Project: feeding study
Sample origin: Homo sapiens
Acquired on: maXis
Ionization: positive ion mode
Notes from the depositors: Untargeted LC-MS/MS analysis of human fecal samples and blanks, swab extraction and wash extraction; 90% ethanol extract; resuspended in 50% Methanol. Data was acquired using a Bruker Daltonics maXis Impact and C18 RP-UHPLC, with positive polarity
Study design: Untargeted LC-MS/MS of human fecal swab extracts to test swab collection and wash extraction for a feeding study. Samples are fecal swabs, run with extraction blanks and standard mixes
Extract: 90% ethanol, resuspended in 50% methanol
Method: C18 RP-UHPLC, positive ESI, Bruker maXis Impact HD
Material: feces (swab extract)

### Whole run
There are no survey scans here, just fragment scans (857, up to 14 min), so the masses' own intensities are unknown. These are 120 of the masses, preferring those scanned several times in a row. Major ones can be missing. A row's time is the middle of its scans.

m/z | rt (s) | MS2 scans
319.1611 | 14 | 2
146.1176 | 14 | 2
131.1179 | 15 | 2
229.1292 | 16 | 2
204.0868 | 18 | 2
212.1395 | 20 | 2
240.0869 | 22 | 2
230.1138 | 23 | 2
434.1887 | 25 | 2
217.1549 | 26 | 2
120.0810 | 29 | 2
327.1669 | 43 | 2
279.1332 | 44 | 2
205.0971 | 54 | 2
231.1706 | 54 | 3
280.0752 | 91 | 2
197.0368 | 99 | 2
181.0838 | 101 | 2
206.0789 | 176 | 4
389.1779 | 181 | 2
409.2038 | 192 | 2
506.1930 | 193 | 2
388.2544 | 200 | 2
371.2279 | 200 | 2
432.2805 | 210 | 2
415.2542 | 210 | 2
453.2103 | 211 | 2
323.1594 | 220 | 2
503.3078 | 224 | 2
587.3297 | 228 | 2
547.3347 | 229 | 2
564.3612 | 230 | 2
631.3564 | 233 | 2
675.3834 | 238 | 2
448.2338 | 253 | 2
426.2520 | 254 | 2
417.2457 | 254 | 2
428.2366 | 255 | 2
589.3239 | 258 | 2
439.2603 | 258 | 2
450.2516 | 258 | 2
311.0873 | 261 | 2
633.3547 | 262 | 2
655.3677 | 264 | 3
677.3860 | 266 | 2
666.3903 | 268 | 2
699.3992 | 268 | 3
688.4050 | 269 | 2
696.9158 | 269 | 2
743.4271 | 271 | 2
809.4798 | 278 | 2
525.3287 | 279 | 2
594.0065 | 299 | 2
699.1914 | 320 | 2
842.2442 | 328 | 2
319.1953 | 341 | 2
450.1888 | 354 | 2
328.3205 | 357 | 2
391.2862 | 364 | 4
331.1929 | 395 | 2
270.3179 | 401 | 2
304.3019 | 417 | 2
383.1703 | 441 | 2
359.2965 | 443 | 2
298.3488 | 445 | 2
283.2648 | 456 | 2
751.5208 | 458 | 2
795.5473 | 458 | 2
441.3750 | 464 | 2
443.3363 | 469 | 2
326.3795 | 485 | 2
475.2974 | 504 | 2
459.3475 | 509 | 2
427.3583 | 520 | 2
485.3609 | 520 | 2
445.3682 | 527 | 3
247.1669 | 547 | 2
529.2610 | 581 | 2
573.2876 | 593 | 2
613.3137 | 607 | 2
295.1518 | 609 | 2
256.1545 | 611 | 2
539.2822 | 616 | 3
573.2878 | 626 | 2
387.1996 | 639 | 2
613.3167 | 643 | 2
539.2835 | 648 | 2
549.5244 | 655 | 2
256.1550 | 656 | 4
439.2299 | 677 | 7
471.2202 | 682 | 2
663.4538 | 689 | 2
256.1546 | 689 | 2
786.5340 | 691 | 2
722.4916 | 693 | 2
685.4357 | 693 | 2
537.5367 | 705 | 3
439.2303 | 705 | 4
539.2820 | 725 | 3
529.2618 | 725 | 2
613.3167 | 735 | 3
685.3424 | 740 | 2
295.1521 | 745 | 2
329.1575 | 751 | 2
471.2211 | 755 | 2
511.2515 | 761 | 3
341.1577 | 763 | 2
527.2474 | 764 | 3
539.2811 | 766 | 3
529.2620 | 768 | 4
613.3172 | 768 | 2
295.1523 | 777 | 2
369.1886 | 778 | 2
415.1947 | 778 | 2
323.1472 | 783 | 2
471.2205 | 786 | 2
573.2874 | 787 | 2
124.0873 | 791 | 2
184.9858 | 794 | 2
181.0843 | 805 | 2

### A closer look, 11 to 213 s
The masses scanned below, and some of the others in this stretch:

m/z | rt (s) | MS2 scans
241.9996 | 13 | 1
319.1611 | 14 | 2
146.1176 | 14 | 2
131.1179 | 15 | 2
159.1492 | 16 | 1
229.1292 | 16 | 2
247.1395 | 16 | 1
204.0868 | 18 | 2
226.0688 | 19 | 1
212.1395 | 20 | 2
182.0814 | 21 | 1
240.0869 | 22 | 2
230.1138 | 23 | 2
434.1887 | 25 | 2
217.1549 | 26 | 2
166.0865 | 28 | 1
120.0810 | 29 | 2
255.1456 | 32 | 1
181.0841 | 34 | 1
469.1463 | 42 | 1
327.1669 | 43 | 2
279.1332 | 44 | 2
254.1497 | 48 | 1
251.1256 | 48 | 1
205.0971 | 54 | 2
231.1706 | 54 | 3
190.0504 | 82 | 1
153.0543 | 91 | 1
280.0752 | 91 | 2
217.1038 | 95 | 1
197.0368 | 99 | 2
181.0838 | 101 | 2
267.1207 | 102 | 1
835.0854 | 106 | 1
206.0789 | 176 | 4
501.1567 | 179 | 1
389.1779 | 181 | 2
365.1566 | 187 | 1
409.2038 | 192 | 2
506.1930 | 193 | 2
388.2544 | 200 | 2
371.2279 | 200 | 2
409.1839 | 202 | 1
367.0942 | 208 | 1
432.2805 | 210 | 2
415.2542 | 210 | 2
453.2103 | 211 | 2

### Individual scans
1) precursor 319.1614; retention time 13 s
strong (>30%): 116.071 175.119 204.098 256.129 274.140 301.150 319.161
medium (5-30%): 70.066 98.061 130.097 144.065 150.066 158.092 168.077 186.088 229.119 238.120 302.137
C12H23N4O6+; most likely C12H22N4O6 as [M+H]+. No structure assigned. Class: Carboxylic acids and derivatives.
Ranked candidates for C12H22N4O6 [M+H]+: Imidazolone A, NC(CCCN=C1NC(=O)C(CC(O)C(O)CO)N1)C(=O)O, p=0.42; NC1=NC(CC(O)C(O)CO)C(=O)N1CCCC(N)C(=O)O, p=0.13; N=C1NC(=O)C(CC(O)C(O)CO)N1CCCC(N)C(=O)O, p=0.05; CC1(O)NC(=NCCCC(N)C(=O)O)NC(C)(C(=O)O)C1O, p=0.05; something else, p=0.35
Annotated peaks: 319.161 = precursor; 302.137 = C12H20N3O6+ loss of NH3; 301.150 = C12H21N4O5+ loss of H2O; 274.140 = C11H20N3O5+ loss of CH3NO; 256.129 = C11H18N3O4+ loss of CH5NO2; 238.120 = C11H16N3O3+; 229.119 = C10H17N2O4+ loss of C2H6N2O2; 204.098 = C7H14N3O4+ loss of C5H9NO2; 186.088 = C7H12N3O3+ loss of C5H11NO3; 175.119 = C6H15N4O2+ loss of C6H8O4; 168.077 = C7H10N3O2+ loss of C5H13NO4; 158.092 = C6H12N3O2+ loss of C6H11NO4; 150.066 = C7H8N3O+; 144.065 = C6H10NO3+ loss of C6H13N3O3; 130.097 = C5H12N3O+ loss of C7H11NO5; 116.071 = C5H10NO2+; 98.061 = C5H8NO+; 70.066 = C4H8N+

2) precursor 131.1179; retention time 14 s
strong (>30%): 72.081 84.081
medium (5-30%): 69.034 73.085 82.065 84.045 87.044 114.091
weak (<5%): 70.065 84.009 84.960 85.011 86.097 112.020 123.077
C6H15N2O+; most likely C6H14N2O as [M+H]+. No structure assigned.
Ranked candidates for C6H14N2O [M+H]+: NCCCCNCC=O (in silico), p=0.19; N-acetylputrescine, CC(=O)NCCCCN, p=0.03; something else, p=0.78
Annotated peaks: 114.091 = C6H12NO+ loss of NH3; 84.081 = C5H10N+ loss of CH5NO; 82.065 = C5H8N+; 72.081 = C4H10N+ loss of C2H5NO; 70.065 = C4H8N+ loss of C2H7NO; 69.034 = C4H5O+

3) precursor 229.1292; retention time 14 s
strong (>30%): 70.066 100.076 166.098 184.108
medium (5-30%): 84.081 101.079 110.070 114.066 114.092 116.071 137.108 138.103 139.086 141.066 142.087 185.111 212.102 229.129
[M+H]+ of C9H16N4O3; best candidate, uncertain: CC1NC(=NCCCC(N)C(=O)O)N=C1O. Class: Carboxylic acids and derivatives.
Ranked candidates for C9H16N4O3 [M+H]+: CC1NC(=NCCCC(N)C(=O)O)N=C1O, p=0.68; CC1N=C(NC(CCCN)C(=O)O)NC1=O, p=0.04; something else, p=0.28
Annotated peaks: 229.129 = precursor; 212.102 = C9H14N3O3+ loss of NH3; 184.108 = C8H14N3O2+ loss of CH3NO; 166.098 = C8H12N3O+ loss of CH5NO2; 142.087 = C7H12NO2+ loss of C2H5N3O; 141.066 = C6H9N2O2+ loss of C3H8N2O; 139.086 = C7H11N2O+ loss of C2H6N2O2; 138.103 = C7H12N3+ loss of C2H5NO3; 137.108 = C8H13N2+ loss of CH4N2O3; 116.071 = C5H10NO2+ loss of C4H7N3O; 114.092 = C6H12NO+ loss of C3H5N3O2; 114.066 = C4H8N3O+ loss of C5H9NO2; 100.076 = C5H10NO+ loss of C4H7N3O2; 84.081 = C5H10N+ loss of C4H7N3O3; 70.066 = C4H8N+ loss of C5H9N3O3

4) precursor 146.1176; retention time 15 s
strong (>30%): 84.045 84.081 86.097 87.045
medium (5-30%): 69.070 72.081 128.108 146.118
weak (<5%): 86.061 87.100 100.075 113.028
Composition C7H16NO2+; not identified further.
Annotated peaks: 146.118 = precursor; 128.108 = C7H14NO+ loss of H2O; 87.045 = C4H7O2+ loss of C3H9N; 86.097 = C5H12N+ loss of C2H4O2; 84.081 = C5H10N+ loss of C2H6O2; 84.045 = C4H6NO+; 72.081 = C4H10N+ loss of C3H6O2; 69.070 = C5H9+ loss of C2H7NO2

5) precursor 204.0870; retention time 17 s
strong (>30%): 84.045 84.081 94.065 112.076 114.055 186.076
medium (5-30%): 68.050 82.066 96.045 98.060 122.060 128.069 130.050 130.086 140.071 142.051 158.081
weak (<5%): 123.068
Composition C8H14NO5+; not identified further.
Annotated peaks: 186.076 = C8H12NO4+ loss of H2O; 158.081 = C7H12NO3+ loss of CH2O2; 142.051 = C6H8NO3+ loss of C2H6O2; 140.071 = C7H10NO2+ loss of CH2O2 + H2O; 130.086 = C6H12NO2+ loss of C2H2O3; 130.050 = C5H8NO3+ loss of C3H6O2; 122.060 = C7H8NO+; 114.055 = C5H8NO2+ loss of C3H6O3; 112.076 = C6H10NO+ loss of C2H4O4; 98.060 = C5H8NO+ loss of C3H6O4; 96.045 = C5H6NO+ loss of C3H8O4; 94.065 = C6H8N+ loss of C2H6O5; 84.081 = C5H10N+ loss of C3H4O5; 84.045 = C4H6NO+ loss of C4H8O4; 82.066 = C5H8N+ loss of C3H6O5; 68.050 = C4H6N+ loss of C4H8O5

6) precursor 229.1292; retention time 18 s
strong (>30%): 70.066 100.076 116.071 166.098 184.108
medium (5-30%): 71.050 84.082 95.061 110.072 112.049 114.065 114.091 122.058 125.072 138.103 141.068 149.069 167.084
Tentative composition C9H17N4O3+. Class: Carboxylic acids and derivatives.
Ranked candidates for C9H16N4O3 [M+H]+: CC1NC(=NCCCC(N)C(=O)O)N=C1O, p=0.24; something else, p=0.76
Annotated peaks: 184.108 = C8H14N3O2+ loss of CH3NO; 167.084 = C8H11N2O2+ loss of CH6N2O; 166.098 = C8H12N3O+ loss of CH5NO2; 141.068 = C6H9N2O2+ loss of C3H8N2O; 138.103 = C7H12N3+ loss of C2H5NO3; 125.072 = C6H9N2O+ loss of C3H8N2O2; 116.071 = C5H10NO2+ loss of C4H7N3O; 114.091 = C6H12NO+ loss of C3H5N3O2; 114.065 = C4H8N3O+ loss of C5H9NO2; 110.072 = C5H8N3+ loss of C4H9NO3; 100.076 = C5H10NO+ loss of C4H7N3O2; 95.061 = C5H7N2+ loss of C4H10N2O3; 84.082 = C5H10N+ loss of C4H7N3O3; 71.050 = C4H7O+ loss of C5H10N4O2; 70.066 = C4H8N+ loss of C5H9N3O3

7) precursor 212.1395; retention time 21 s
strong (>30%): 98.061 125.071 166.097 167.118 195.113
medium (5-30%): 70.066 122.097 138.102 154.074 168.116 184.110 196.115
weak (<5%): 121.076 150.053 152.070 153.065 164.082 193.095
Composition C10H18N3O2+; not identified further. Class: Carboxylic acids and derivatives.
Ranked candidates: NCCCC1NC(=O)C2CCCN2C1=O as [M+H]+, p=0.21; 3,6-bis(prop-2-enyl)piperazine-2,5-dione, C=CCC1NC(=O)C(CC=C)NC1=O as [M+NH4]+, p=0.06; C=CCC1NC(=O)C2CCCN2C1=O as [M+NH4]+, p=0.05; O=C1C2CCCN2C(=O)C2CCCN12 as [M+NH4]+, p=0.03; something else, p=0.65
Annotated peaks: 195.113 = C10H15N2O2+ loss of NH3; 184.110 = C8H14N3O2+ loss of C2H4; 167.118 = C9H15N2O+ loss of CH3NO; 166.097 = C8H12N3O+ loss of C2H6O; 153.065 = C7H9N2O2+ loss of C3H9N; 152.070 = C8H10NO2+ loss of C2H8N2; 138.102 = C7H12N3+ loss of C3H6O2; 125.071 = C6H9N2O+ loss of C4H9NO; 122.097 = C8H12N+ loss of C2H6N2O2; 98.061 = C5H8NO+ loss of C5H10N2O; 70.066 = C4H8N+ loss of C6H10N2O2

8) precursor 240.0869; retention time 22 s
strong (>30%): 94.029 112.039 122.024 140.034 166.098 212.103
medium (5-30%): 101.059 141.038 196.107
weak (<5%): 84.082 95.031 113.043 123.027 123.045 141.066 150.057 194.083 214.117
C11H14NO5+; most likely C11H13NO5 as [M+H]+. No structure assigned.
Annotated peaks: 140.034 = C6H6NO3+ loss of C5H8O2; 122.024 = C6H4NO2+ loss of C5H10O3; 112.039 = C5H6NO2+ loss of C6H8O3; 101.059 = C5H9O2+ loss of C6H5NO3; 94.029 = C5H4NO+ loss of C6H10O4

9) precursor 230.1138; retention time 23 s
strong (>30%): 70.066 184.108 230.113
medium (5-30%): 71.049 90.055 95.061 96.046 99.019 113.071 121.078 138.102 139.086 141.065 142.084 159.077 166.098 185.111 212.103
C9H16N3O4+; most likely C9H15N3O4 as [M+H]+. No structure assigned. Class: Carboxylic acids and derivatives.
Annotated peaks: 230.113 = precursor; 212.103 = C9H14N3O3+ loss of H2O; 184.108 = C8H14N3O2+ loss of CH2O2; 166.098 = C8H12N3O+ loss of CH2O2 + H2O; 159.077 = C6H11N2O3+ loss of C3H5NO; 141.065 = C6H9N2O2+ loss of C3H7NO2; 139.086 = C7H11N2O+ loss of C2H5NO3; 138.102 = C7H12N3+ loss of C2H4O4; 121.078 = C7H9N2+ loss of C2H7NO4; 113.071 = C5H9N2O+ loss of C4H7NO3; 99.019 = C3H3N2O2+ loss of C6H13NO2; 96.046 = C5H6NO+ loss of C4H10N2O3; 95.061 = C5H7N2+ loss of C4H9NO4; 90.055 = C3H8NO2+ loss of C6H8N2O2; 71.049 = C4H7O+ loss of C5H9N3O3; 70.066 = C4H8N+ loss of C5H8N2O4

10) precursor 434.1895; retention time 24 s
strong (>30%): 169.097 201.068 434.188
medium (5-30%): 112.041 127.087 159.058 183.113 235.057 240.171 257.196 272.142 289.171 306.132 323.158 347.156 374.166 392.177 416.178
C17H32N5O4S2+; most likely C17H31N5O4S2 as [M+H]+. No structure assigned. Class: Carboxylic acids and derivatives.
Annotated peaks: 434.188 = precursor; 416.178 = C17H30N5O3S2+ loss of H2O; 392.177 = C15H30N5O3S2+ loss of C2H2O; 374.166 = C15H28N5O2S2+ loss of C2H4O2; 183.113 = C9H15N2O2+; 169.097 = C8H13N2O2+; 159.058 = C9H7N2O+; 127.087 = C6H11N2O+; 112.041 = C5H6NO2+

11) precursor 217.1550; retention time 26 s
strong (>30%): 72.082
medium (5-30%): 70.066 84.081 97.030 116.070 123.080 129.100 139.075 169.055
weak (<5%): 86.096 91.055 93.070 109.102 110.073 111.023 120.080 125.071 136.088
C10H21N2O3+; most likely C10H20N2O3 as [M+H]+. No structure assigned. Class: Carboxylic acids and derivatives.
Ranked candidates for C10H20N2O3 [M+H]+: Valylvaline, CC(C)C(N)C(=O)NC(C(=O)O)C(C)C, p=0.16; something else, p=0.84
Annotated peaks: 139.075 = C8H11O2+; 123.080 = C8H11O+; 116.070 = C5H10NO2+ loss of C5H11NO; 97.030 = C5H5O2+; 84.081 = C5H10N+ loss of C5H11NO3; 72.082 = C4H10N+ loss of C6H11NO3; 70.066 = C4H8N+ loss of C6H13NO3

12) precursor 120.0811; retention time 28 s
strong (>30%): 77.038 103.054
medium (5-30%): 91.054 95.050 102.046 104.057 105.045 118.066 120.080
Composition C8H10N+; not identified further.
Annotated peaks: 120.080 = precursor; 103.054 = C8H7+ loss of NH3; 91.054 = C7H7+ loss of CH3N; 77.038 = C6H5+ loss of C2H5N

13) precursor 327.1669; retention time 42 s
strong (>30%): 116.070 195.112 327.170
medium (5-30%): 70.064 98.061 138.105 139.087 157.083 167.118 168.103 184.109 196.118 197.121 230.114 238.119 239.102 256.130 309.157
C14H23N4O5+; most likely C14H22N4O5 as [M+H]+. No structure assigned.
Ranked candidates for C14H22N4O5 [M+H]+: Pro-Asn-Pro, NC(=O)CC(NC(=O)C1CCCN1)C(=O)N1CCCC1C(=O)O, p=0.05; Asn-Pro-Pro, NC(=O)CC(N)C(=O)N1CCCC1C(=O)N1CCCC1C(=O)O, p=0.05; something else, p=0.90
Annotated peaks: 327.170 = precursor; 309.157 = C14H21N4O4+ loss of H2O; 256.130 = C11H18N3O4+ loss of C3H5NO; 239.102 = C11H15N2O4+ loss of C3H8N2O; 238.119 = C11H16N3O3+ loss of C3H7NO2; 230.114 = C9H16N3O4+ loss of C5H7NO; 197.121 = C11H17O3+ loss of C3H6N4O2; 195.112 = C10H15N2O2+ loss of C4H8N2O3; 184.109 = C8H14N3O2+ loss of C6H9NO3; 168.103 = C9H14NO2+ loss of C5H9N3O3; 167.118 = C9H15N2O+ loss of C5H8N2O4; 139.087 = C7H11N2O+ loss of C7H12N2O4; 138.105 = C7H12N3+ loss of C7H11NO5; 98.061 = C5H8NO+; 70.064 = C4H8N+

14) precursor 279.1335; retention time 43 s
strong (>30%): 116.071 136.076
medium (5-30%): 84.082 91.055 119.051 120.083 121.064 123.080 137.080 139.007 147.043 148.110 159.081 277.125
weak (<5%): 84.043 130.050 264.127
[M+H]+ of C14H18N2O4. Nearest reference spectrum tyrosyl-proline, NC(Cc1ccc(O)cc1)C(=O)N1CCCC1C(=O)O; the fit is partial, so an isomer is as likely. Compound class: Organic acids and derivatives / Carboxylic acids and derivatives.
Annotated peaks: 147.043 = C9H7O2+ loss of C5H12N2O2; 136.076 = C8H10NO+ loss of C6H9NO3; 121.064 = C8H9O+ loss of C6H10N2O3; 120.083 = C8H10N+ loss of C6H9NO4; 119.051 = C8H7O+ loss of C6H12N2O3; 116.071 = C5H10NO2+ loss of C9H9NO2; 91.055 = C7H7+ loss of C7H12N2O4; 84.082 = C5H10N+ loss of C9H9NO4; 84.043 = C4H6NO+ loss of C10H13NO3

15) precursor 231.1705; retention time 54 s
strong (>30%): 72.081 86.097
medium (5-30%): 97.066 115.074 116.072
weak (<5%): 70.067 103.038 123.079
C11H23N2O3+; most likely C11H22N2O3 as [M+H]+. No structure assigned. Class: Carboxylic acids and derivatives.
Annotated peaks: 123.079 = C3H11N2O3+ loss of C8H12; 116.072 = C5H10NO2+ loss of C6H13NO; 103.038 = C4H7O3+ loss of C7H16N2; 97.066 = C6H9O+ loss of C5H14N2O2; 86.097 = C5H12N+ loss of C6H11NO3; 72.081 = C4H10N+ loss of C7H13NO3; 70.067 = C4H8N+ loss of C7H15NO3

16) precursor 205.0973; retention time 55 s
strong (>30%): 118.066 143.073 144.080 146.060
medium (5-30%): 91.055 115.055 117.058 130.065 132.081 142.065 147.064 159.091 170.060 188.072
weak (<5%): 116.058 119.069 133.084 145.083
Neutral formula C11H12N2O2 ([M+H]+); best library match Tryptophan, SMILES NC(Cc1c[nH]c2ccccc12)C(=O)O. Stereochemistry is not determined.
Annotated peaks: 188.072 = C11H10NO2+ loss of NH3; 170.060 = C11H8NO+ loss of H2O + NH3; 159.091 = C10H11N2+ tryptophan immonium; 146.060 = C9H8NO+ loss of C2H5NO; 144.080 = C10H10N+ loss of CH3NO2; 142.065 = C10H8N+ loss of CH5NO2; 132.081 = C9H10N+ (piece *Cc1c[nH]c2ccccc12); 130.065 = C9H8N+ indolylmethyl (quinolinium); 118.066 = C8H8N+ (piece *c1c[nH]c2ccccc12); 115.055 = C9H7+ loss of C2H6N2O2; 91.055 = C7H7+ loss of C4H6N2O2

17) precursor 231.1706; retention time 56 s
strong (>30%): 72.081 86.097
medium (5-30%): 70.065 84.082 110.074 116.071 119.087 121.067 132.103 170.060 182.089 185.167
C11H23N2O3+; most likely C11H22N2O3 as [M+H]+. No structure assigned. Class: Carboxylic acids and derivatives.
Annotated peaks: 185.167 = C10H21N2O+ loss of CH2O2; 132.103 = C6H14NO2+ loss of C5H9NO; 121.067 = C8H9O+; 119.087 = C9H11+; 116.071 = C5H10NO2+ loss of C6H13NO; 86.097 = C5H12N+ loss of C6H11NO3; 84.082 = C5H10N+ loss of C6H13NO3; 72.081 = C4H10N+ loss of C7H13NO3; 70.065 = C4H8N+ loss of C7H15NO3

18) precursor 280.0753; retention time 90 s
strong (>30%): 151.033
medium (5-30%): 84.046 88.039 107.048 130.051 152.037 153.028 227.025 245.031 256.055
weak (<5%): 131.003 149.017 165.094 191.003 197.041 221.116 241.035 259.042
Losses from the precursor: C5H7NO3 to 151.033. Low-mass fragments fit 88.039 C3H6NO2+, 84.046 C4H6NO+. Formula candidates: C12H14N3O3S+ 0.38. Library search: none.

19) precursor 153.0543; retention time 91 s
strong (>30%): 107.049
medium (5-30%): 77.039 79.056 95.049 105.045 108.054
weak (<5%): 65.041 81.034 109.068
Likely 4-hydroxyphenylacetic acid, O=C(O)Cc1ccc(O)cc1 (C8H8O3, [M+H]+).
Ranked candidates for C8H8O3 [M+H]+: 4-hydroxyphenylacetic acid, O=C(O)Cc1ccc(O)cc1, p=0.73; something else, p=0.27
Annotated peaks: 107.049 = C7H7O+ hydroxybenzyl; 95.049 = C6H7O+ (piece *c1ccc(O)cc1); 79.056 = C6H7+ loss of C2H2O3; 77.039 = C6H5+ phenyl

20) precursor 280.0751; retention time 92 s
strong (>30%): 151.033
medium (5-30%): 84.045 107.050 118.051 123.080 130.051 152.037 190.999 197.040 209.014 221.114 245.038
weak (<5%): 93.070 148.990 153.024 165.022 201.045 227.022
Losses from the precursor: C5H7NO3 to 151.033. Formula candidates: C12H14N3O3S+ 0.61. Top candidate: [M+H]+ of C12H13N3O3S. Under C12H14N3O3S+: assigned ions: 245.038 C12H9N2O2S+, 197.040 C8H9N2O2S+, 151.033 C7H7N2S+, 130.051 C5H8NO3+, 118.051 C4H8NO3+, 107.050 C7H7O+, 84.045 C4H6NO+. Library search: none.

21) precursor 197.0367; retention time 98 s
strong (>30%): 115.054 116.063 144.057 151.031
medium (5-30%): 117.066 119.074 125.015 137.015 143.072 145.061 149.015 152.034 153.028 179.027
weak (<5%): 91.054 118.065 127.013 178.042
C10H10ClO2+; most likely C10H9ClO2 as [M+H]+. No structure assigned.
Annotated peaks: 179.027 = C10H8ClO+ loss of H2O; 151.031 = C9H8Cl+ loss of CH2O2; 149.015 = C9H6Cl+ loss of CH4O2; 137.015 = C8H6Cl+ loss of C2H4O2; 125.015 = C7H6Cl+ loss of C3H4O2; 115.054 = C9H7+ loss of CH3ClO2

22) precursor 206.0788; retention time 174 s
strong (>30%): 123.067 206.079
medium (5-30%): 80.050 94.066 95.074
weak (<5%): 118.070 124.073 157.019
Formula candidates: C6H12N3O5+ 0.24. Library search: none.

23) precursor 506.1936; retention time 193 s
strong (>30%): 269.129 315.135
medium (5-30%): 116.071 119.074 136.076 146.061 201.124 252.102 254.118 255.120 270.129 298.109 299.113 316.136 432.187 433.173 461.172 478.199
C27H28N3O7+; most likely C27H27N3O7 as [M+H]+. No structure assigned. Class: Carboxylic acids and derivatives.
Ranked candidates for C27H27N3O7 [M+H]+: NC1Cc2ccc(O)c(c2)Oc2ccc(cc2)CC(C(=O)O)NC(=O)C(Cc2ccc(O)cc2)NC1=O (in silico), p=0.14; NC1Cc2ccc(cc2)Oc2cc(ccc2O)CC(C(=O)O)N=C(O)C(Cc2ccc(O)cc2)N=C1O (in silico), p=0.03; something else, p=0.83
Annotated peaks: 478.199 = C26H28N3O6+ loss of CO; 461.172 = C26H25N2O6+ loss of CH3NO; 432.187 = C26H26NO5+ loss of CH2N2O2; 315.135 = C17H19N2O4+ loss of C10H9NO3; 298.109 = C17H16NO4+; 269.129 = C16H17N2O2+; 201.124 = C9H17N2O3+; 146.061 = C9H8NO+; 136.076 = C8H10NO+; 116.071 = C5H10NO2+

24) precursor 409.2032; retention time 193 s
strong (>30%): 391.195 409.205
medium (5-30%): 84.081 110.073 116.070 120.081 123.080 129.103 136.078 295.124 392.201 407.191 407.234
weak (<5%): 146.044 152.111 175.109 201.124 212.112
Losses from the precursor: H2O to 391.195. Low-mass fragments fit 116.070 C5H10NO2+, 84.081 C5H10N+. No formula scored well. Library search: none.

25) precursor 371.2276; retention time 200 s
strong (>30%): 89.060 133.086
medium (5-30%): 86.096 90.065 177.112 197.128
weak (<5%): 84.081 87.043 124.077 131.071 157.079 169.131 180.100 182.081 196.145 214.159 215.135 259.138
Likely Octaethylene glycol, OCCOCCOCCOCCOCCOCCOCCOCCO (C16H34O9, [M+H]+). Class: Organooxygen compounds.
Ranked candidates for C16H34O9 [M+H]+: Octaethylene glycol, OCCOCCOCCOCCOCCOCCOCCOCCO, p=0.88; something else, p=0.12
Annotated peaks: 177.112 = C8H17O4+ (piece *CCOCCOCCOCCO); 133.086 = C6H13O3+ (piece *CCOCCOCCO); 131.071 = C6H11O3+; 89.060 = C4H9O2+ (piece *CCOCCO)

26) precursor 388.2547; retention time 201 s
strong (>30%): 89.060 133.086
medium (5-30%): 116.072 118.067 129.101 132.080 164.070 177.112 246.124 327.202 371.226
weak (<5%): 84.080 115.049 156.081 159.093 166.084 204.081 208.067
Elutes with scan 25, and together they fit one molecule, C16H34O9, as [M+H]+ there and [M+NH4]+ here. Likely Octaethylene glycol, OCCOCCOCCOCCOCCOCCOCCOCCO (C16H34O9, [M+NH4]+). Class: Organooxygen compounds.
Ranked candidates for C16H34O9 [M+NH4]+: Octaethylene glycol, OCCOCCOCCOCCOCCOCCOCCOCCO, p=0.84; something else, p=0.16
Annotated peaks: 371.226 = C16H35O9+ loss of NH3; 327.202 = C14H31O8+ (piece *OCCOCCOCCOCCOCCOCCOCCO); 177.112 = C8H17O4+ (piece *CCOCCOCCOCCO); 164.070 = C9H10NO2+; 156.081 = C11H10N+; 133.086 = C6H13O3+ (piece *CCOCCOCCO); 89.060 = C4H9O2+ (piece *CCOCCO)

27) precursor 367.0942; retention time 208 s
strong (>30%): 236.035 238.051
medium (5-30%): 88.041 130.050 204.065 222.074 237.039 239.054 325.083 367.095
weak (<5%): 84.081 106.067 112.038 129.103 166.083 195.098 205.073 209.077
Losses from the precursor: C2H2O to 325.083, C5H7NO3 to 238.051. Low-mass fragments fit 88.041 C3H6NO2+. No formula scored well. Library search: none.

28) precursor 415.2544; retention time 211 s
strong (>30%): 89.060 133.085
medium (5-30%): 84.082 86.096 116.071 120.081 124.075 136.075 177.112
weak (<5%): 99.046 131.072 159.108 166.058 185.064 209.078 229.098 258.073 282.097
Low-mass fragments fit 116.071 C5H10NO2+, 89.060 C4H9O2+, 86.096 C5H12N+, 84.082 C5H10N+. Possible markers: 89.060 (polyethylene glycol unit). No formula scored well. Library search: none.

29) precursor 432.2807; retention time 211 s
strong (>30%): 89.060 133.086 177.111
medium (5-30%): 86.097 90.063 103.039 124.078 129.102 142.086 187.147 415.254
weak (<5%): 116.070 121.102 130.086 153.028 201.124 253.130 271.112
Likely Nonaethylene glycol, OCCOCCOCCOCCOCCOCCOCCOCCOCCO (C18H38O10, [M+NH4]+). Class: Organooxygen compounds.
Ranked candidates for C18H38O10 [M+NH4]+: Nonaethylene glycol, OCCOCCOCCOCCOCCOCCOCCOCCOCCO, p=0.82; something else, p=0.18
Annotated peaks: 415.254 = C18H39O10+ loss of NH3; 133.086 = C6H13O3+ (piece *CCOCCOCCO); 121.102 = C9H13+; 103.039 = C4H7O3+; 89.060 = C4H9O2+ (piece *CCOCCO)

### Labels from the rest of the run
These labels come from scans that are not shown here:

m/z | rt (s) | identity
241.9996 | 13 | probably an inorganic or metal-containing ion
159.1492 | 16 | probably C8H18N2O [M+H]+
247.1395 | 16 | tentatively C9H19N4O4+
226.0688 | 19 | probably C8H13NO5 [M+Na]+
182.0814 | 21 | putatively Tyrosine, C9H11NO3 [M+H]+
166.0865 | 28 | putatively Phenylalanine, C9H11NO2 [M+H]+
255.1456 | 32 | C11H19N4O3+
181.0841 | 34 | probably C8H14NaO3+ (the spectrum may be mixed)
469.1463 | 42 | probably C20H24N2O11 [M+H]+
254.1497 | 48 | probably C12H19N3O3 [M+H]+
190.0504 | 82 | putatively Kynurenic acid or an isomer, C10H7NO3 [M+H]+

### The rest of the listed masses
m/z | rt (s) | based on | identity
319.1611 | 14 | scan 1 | probably C12H22N4O6 [M+H]+
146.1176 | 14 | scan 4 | C7H16NO2+
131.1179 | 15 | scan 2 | probably C6H14N2O [M+H]+
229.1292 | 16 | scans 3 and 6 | tentatively CC1NC(=NCCCC(N)C(=O)O)N=C1O, C9H16N4O3 [M+H]+
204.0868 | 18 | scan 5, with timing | probably [M+H]+ of the molecule that gives 226.0688 (C8H13NO5)
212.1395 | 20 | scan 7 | C10H18N3O2+
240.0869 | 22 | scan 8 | probably C11H13NO5 [M+H]+
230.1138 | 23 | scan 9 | probably C9H15N3O4 [M+H]+
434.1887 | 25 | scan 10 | probably C17H31N5O4S2 [M+H]+
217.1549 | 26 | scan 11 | probably C10H20N2O3 [M+H]+
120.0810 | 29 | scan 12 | C8H10N+
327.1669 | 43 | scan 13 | probably C14H22N4O5 [M+H]+
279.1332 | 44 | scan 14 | tentatively tyrosyl-proline or an isomer, C14H18N2O4 [M+H]+
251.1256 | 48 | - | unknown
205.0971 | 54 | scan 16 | putatively Tryptophan, C11H12N2O2 [M+H]+
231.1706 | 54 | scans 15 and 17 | probably C11H22N2O3 [M+H]+
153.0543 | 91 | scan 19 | likely 4-hydroxyphenylacetic acid, C8H8O3 [M+H]+
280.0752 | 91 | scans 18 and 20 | unknown
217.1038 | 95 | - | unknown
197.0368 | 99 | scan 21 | probably C10H9ClO2 [M+H]+
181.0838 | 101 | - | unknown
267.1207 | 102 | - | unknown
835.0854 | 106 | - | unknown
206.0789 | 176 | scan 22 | unknown
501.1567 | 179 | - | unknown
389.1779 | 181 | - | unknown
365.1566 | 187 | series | likely a PEG-type polymer or detergent, one of a series with steps of C2H4O
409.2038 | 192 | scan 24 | unknown
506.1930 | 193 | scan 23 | probably C27H27N3O7 [M+H]+
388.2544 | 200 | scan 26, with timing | probably [M+NH4]+ of the molecule that gives 371.2279 (likely Octaethylene glycol), usually a lab contaminant
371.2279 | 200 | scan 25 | likely Octaethylene glycol, C16H34O9 [M+H]+, usually a lab contaminant
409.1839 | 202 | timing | probably [M+K]+ of the molecule that gives 371.2279 (likely Octaethylene glycol), usually a lab contaminant
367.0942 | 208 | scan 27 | unknown
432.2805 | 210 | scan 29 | likely Nonaethylene glycol, C18H38O10 [M+NH4]+, usually a lab contaminant
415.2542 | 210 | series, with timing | probably [M+H]+ of the molecule that gives 432.2805 (likely Nonaethylene glycol), usually a lab contaminant
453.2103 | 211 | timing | probably [M+K]+ of the molecule that gives 432.2805 (likely Nonaethylene glycol), usually a lab contaminant

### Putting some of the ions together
- At 19 s, 2 masses probably come from one molecule, C8H13NO5: 226.0688 [M+Na]+ and 204.0868 [M+H]+.
- At 200 s, 3 masses probably come from one molecule, likely Octaethylene glycol (C16H34O9), usually a lab contaminant: 371.2279 [M+H]+, 388.2544 [M+NH4]+ and 409.1839 [M+K]+.
- At 210 s, 3 masses probably come from one molecule, likely Nonaethylene glycol (C18H38O10), usually a lab contaminant: 432.2805 [M+NH4]+, 415.2542 [M+H]+ and 453.2103 [M+K]+.